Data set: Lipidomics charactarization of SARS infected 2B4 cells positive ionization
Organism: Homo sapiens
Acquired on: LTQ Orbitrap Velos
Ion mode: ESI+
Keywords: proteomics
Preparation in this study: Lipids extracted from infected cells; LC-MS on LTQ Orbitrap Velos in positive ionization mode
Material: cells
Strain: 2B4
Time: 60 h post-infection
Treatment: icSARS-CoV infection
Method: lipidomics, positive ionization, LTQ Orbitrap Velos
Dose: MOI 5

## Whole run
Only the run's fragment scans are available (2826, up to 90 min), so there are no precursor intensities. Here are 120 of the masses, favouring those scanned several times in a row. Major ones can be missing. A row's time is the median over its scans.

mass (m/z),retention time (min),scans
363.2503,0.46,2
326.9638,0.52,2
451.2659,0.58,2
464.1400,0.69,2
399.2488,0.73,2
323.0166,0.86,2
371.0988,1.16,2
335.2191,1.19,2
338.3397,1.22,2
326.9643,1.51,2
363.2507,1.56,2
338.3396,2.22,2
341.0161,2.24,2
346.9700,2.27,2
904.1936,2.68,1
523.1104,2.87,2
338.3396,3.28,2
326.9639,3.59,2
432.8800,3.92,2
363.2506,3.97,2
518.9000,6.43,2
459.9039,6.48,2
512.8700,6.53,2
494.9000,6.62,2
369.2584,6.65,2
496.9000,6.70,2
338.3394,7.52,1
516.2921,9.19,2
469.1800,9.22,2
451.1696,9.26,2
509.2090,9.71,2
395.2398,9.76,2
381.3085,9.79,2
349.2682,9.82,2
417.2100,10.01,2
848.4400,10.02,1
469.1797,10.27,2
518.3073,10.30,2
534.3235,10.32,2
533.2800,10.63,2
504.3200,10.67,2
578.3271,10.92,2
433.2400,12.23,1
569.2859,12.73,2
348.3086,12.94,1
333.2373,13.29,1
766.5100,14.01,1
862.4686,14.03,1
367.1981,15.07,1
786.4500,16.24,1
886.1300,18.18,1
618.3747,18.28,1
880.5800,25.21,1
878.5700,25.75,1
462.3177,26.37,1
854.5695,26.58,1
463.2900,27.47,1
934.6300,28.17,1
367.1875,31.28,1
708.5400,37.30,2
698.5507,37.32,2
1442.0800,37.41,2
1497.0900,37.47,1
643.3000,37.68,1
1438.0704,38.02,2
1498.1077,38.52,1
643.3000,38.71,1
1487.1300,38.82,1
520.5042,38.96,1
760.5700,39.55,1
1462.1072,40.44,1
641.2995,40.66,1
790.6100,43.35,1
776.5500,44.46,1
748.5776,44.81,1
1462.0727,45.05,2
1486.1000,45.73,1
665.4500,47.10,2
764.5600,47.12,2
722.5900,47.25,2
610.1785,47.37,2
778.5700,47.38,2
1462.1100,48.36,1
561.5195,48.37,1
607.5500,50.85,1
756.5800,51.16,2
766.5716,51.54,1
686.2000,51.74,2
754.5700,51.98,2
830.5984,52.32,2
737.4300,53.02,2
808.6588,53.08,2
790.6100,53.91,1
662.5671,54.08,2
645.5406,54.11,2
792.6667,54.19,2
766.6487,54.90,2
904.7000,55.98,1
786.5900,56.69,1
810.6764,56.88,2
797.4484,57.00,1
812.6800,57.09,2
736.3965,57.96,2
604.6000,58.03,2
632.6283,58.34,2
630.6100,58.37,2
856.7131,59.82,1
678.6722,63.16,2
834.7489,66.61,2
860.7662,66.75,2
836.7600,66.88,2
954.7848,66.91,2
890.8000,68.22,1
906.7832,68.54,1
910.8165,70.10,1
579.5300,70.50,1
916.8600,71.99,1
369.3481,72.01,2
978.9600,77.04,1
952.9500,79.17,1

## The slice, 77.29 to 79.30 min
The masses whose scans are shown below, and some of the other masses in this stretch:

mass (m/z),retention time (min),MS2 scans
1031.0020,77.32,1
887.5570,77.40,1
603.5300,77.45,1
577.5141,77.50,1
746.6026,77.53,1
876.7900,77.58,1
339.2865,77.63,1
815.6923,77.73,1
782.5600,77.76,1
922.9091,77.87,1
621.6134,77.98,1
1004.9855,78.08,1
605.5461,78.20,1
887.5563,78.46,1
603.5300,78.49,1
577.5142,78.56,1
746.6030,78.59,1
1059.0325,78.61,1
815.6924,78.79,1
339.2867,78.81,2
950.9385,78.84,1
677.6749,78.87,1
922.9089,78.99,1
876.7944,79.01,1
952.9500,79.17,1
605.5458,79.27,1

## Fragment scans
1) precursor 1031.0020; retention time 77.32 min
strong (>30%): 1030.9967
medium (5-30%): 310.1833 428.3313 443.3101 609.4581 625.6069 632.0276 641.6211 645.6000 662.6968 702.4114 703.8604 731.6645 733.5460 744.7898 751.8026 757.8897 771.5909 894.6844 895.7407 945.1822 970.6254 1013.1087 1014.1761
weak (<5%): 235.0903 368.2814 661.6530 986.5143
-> Tentative composition C67H132NO5+. A better scan would help confirm this.

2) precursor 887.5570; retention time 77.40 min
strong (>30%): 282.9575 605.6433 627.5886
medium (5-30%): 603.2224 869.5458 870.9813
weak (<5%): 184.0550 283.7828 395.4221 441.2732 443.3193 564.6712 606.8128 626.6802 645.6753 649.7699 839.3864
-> Ion formula C45H85NaO13P+; adduct and structure open. A better scan would help confirm this.

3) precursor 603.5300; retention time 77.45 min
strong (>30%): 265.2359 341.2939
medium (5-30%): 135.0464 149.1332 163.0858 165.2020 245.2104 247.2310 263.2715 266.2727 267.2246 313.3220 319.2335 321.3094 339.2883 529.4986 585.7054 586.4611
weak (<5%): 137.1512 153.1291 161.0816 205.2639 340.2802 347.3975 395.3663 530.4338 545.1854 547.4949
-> Ion formula C39H71O4+; adduct and structure open. A better scan would help confirm this. Much of the strong signal is not assigned to this ion.

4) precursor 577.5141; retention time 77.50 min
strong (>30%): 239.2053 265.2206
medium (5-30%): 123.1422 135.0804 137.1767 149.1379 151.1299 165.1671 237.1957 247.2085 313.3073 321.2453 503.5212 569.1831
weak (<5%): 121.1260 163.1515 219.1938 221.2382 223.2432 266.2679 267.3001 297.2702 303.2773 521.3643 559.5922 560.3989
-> Tentative composition C37H69O4+.

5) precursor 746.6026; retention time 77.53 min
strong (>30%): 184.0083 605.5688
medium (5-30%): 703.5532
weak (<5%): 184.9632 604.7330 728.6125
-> Candidate ion formulas, none certain: C42H85NO7P+ 0.54. If right, neutral C42H84NO7P, [M+H]+.

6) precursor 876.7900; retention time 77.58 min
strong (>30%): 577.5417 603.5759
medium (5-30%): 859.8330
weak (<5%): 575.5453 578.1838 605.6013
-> Tentative composition C55H106NO6+. Likely class: Glycerolipids. A better scan would help confirm this.

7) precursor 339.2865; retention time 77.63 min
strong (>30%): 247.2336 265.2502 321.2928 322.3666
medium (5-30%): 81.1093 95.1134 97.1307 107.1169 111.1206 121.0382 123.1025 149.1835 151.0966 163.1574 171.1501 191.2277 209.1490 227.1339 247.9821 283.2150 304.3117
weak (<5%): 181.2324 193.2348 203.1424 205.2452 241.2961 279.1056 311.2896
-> Ion formula C21H39O3+; adduct and structure open. A better scan would help confirm this. Much of the strong signal is not assigned to this ion.

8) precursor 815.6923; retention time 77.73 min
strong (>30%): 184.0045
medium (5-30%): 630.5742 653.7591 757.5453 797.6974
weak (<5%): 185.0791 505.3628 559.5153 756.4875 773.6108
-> Tentative composition C47H96N2O6P+.

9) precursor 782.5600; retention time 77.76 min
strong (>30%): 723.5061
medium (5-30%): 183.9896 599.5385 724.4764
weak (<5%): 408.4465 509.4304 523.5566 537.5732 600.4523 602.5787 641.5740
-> Tentative composition C44H81NO8P+. A better scan would help confirm this. Much of the strong signal is not assigned to this ion.

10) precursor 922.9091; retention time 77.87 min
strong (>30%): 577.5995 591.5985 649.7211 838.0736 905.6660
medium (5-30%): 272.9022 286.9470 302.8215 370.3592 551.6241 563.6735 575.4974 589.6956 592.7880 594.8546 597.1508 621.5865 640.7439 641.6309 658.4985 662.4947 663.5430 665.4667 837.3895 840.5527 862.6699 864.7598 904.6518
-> Tentative composition C59H120NO5+. A better scan would help confirm this.

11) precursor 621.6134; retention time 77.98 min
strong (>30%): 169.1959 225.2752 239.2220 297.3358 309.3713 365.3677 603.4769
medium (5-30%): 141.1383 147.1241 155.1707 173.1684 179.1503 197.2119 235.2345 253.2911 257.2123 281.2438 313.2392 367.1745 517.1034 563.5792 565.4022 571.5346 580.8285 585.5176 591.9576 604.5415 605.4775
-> Low-mass fragments fit 169.1959 C12H25+, 147.1241 C5H15N4O+, 141.1383 C8H17N2+.

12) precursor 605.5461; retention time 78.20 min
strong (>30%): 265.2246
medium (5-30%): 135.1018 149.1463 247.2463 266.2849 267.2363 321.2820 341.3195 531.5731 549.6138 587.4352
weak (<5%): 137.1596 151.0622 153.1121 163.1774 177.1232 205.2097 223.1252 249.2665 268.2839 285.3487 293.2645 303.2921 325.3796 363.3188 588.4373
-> Tentative composition C39H73O4+. A better scan would help confirm this.

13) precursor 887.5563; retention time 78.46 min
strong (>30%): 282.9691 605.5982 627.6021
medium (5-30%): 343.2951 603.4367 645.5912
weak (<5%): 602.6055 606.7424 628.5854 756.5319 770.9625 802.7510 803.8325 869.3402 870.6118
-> A weak lead: PI 38:4, C47H83O13P, [M+H]+. A better scan would help confirm this.
Assigned peaks:
  343.2951 = C24H39O+
  603.4367 = C33H64O7P+
  605.5982 = C44H77+

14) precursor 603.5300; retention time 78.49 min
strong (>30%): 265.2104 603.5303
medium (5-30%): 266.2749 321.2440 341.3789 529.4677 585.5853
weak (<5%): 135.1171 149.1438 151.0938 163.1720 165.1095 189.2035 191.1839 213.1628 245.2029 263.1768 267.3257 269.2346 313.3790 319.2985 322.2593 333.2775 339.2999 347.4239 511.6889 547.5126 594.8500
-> Tentative composition C39H71O4+.

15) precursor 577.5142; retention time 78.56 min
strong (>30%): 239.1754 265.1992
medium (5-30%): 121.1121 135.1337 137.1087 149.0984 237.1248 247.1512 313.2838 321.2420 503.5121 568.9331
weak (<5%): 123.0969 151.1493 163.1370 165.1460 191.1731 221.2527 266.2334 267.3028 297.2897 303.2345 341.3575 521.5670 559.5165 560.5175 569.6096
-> Tentative composition C37H69O4+. A better scan would help confirm this.

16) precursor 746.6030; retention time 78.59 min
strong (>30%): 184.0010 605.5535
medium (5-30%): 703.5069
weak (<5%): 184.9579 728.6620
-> Candidate ion formulas, none certain: C42H85NO7P+ 0.49; C49H80NO4+ 0.09.

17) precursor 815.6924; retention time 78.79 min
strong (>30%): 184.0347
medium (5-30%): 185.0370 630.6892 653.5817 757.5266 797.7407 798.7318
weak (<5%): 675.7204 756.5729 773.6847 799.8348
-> A weak lead: SM 42:1;O2, C47H95N2O6P, [M+H]+. A better scan would help confirm this.
Assigned peaks:
  184.0347 = C4H11NO5P+
  630.6892 = C44H88N+ (loss of C3H8NO6P)

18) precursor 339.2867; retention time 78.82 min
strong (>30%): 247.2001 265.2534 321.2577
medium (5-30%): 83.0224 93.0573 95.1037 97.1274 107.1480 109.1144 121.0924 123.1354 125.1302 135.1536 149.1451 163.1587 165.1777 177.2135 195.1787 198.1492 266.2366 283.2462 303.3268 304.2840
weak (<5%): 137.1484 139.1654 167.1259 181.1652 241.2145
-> Ion formula C21H39O3+; adduct and structure open. A better scan would help confirm this. Much of the strong signal is not assigned to this ion.

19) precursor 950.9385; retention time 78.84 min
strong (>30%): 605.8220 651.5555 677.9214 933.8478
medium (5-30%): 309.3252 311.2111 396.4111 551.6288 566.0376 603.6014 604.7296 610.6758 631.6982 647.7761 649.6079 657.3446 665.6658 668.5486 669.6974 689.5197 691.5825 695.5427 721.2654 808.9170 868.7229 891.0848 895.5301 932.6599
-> Tentative composition C61H124NO5+. A better scan would help confirm this. Much of the strong signal is not assigned to this ion.

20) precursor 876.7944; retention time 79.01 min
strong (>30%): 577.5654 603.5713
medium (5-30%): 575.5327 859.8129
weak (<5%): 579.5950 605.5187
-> Tentative composition C55H106NO6+. A better scan would help confirm this.

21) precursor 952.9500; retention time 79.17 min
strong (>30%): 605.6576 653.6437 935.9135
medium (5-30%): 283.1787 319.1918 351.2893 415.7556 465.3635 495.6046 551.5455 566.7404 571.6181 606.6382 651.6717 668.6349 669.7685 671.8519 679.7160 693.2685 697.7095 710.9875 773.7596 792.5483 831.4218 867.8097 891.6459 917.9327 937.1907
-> Tentative composition C61H124NO5+. The selected precursor is its M+2 isotope peak.

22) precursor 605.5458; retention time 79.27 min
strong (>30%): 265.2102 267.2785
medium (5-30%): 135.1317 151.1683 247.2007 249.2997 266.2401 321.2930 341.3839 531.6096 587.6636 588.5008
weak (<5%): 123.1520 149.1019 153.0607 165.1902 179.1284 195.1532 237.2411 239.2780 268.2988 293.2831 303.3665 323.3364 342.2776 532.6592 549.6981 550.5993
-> Tentative composition C39H73O4+. A better scan would help confirm this.

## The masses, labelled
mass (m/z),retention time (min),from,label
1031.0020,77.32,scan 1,tentatively C67H132NO5+
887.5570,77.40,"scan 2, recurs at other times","probably C45H85NaO13P+ (perhaps background, or a peak's tail)"
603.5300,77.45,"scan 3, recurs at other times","probably C39H71O4+ (the spectrum may be mixed) (perhaps background, or a peak's tail)"
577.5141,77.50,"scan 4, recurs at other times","tentatively C37H69O4+ (perhaps background, or a peak's tail)"
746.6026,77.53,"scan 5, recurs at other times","unknown (perhaps background, or a peak's tail)"
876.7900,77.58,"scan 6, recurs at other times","tentatively C55H106NO6+ (perhaps background, or a peak's tail)"
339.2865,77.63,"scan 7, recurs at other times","probably C21H39O3+ (the spectrum may be mixed) (perhaps background, or a peak's tail)"
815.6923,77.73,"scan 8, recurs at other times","tentatively C47H96N2O6P+ (perhaps background, or a peak's tail)"
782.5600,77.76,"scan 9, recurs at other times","tentatively C44H81NO8P+ (the spectrum may be mixed) (perhaps background, or a peak's tail)"
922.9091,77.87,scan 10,tentatively C59H120NO5+
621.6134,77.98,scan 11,unknown
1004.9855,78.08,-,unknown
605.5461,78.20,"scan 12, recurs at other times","tentatively C39H73O4+ (perhaps background, or a peak's tail)"
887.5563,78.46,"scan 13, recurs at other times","tentatively PI 38:4, C47H83O13P [M+H]+ (perhaps background, or a peak's tail)"
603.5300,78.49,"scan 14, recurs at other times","tentatively C39H71O4+ (perhaps background, or a peak's tail)"
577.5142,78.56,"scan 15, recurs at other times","tentatively C37H69O4+ (perhaps background, or a peak's tail)"
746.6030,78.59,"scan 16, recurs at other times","unknown (perhaps background, or a peak's tail)"
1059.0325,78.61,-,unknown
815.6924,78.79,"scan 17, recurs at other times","tentatively SM 42:1;O2, C47H95N2O6P [M+H]+ (perhaps background, or a peak's tail)"
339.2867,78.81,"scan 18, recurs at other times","probably C21H39O3+ (the spectrum may be mixed) (perhaps background, or a peak's tail)"
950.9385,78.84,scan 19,tentatively C61H124NO5+ (the spectrum may be mixed)
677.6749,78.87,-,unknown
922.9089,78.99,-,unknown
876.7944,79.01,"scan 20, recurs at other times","tentatively C55H106NO6+ (perhaps background, or a peak's tail)"
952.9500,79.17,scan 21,perhaps an isotope peak of C61H124NO5+
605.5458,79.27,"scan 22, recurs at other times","tentatively C39H73O4+ (perhaps background, or a peak's tail)"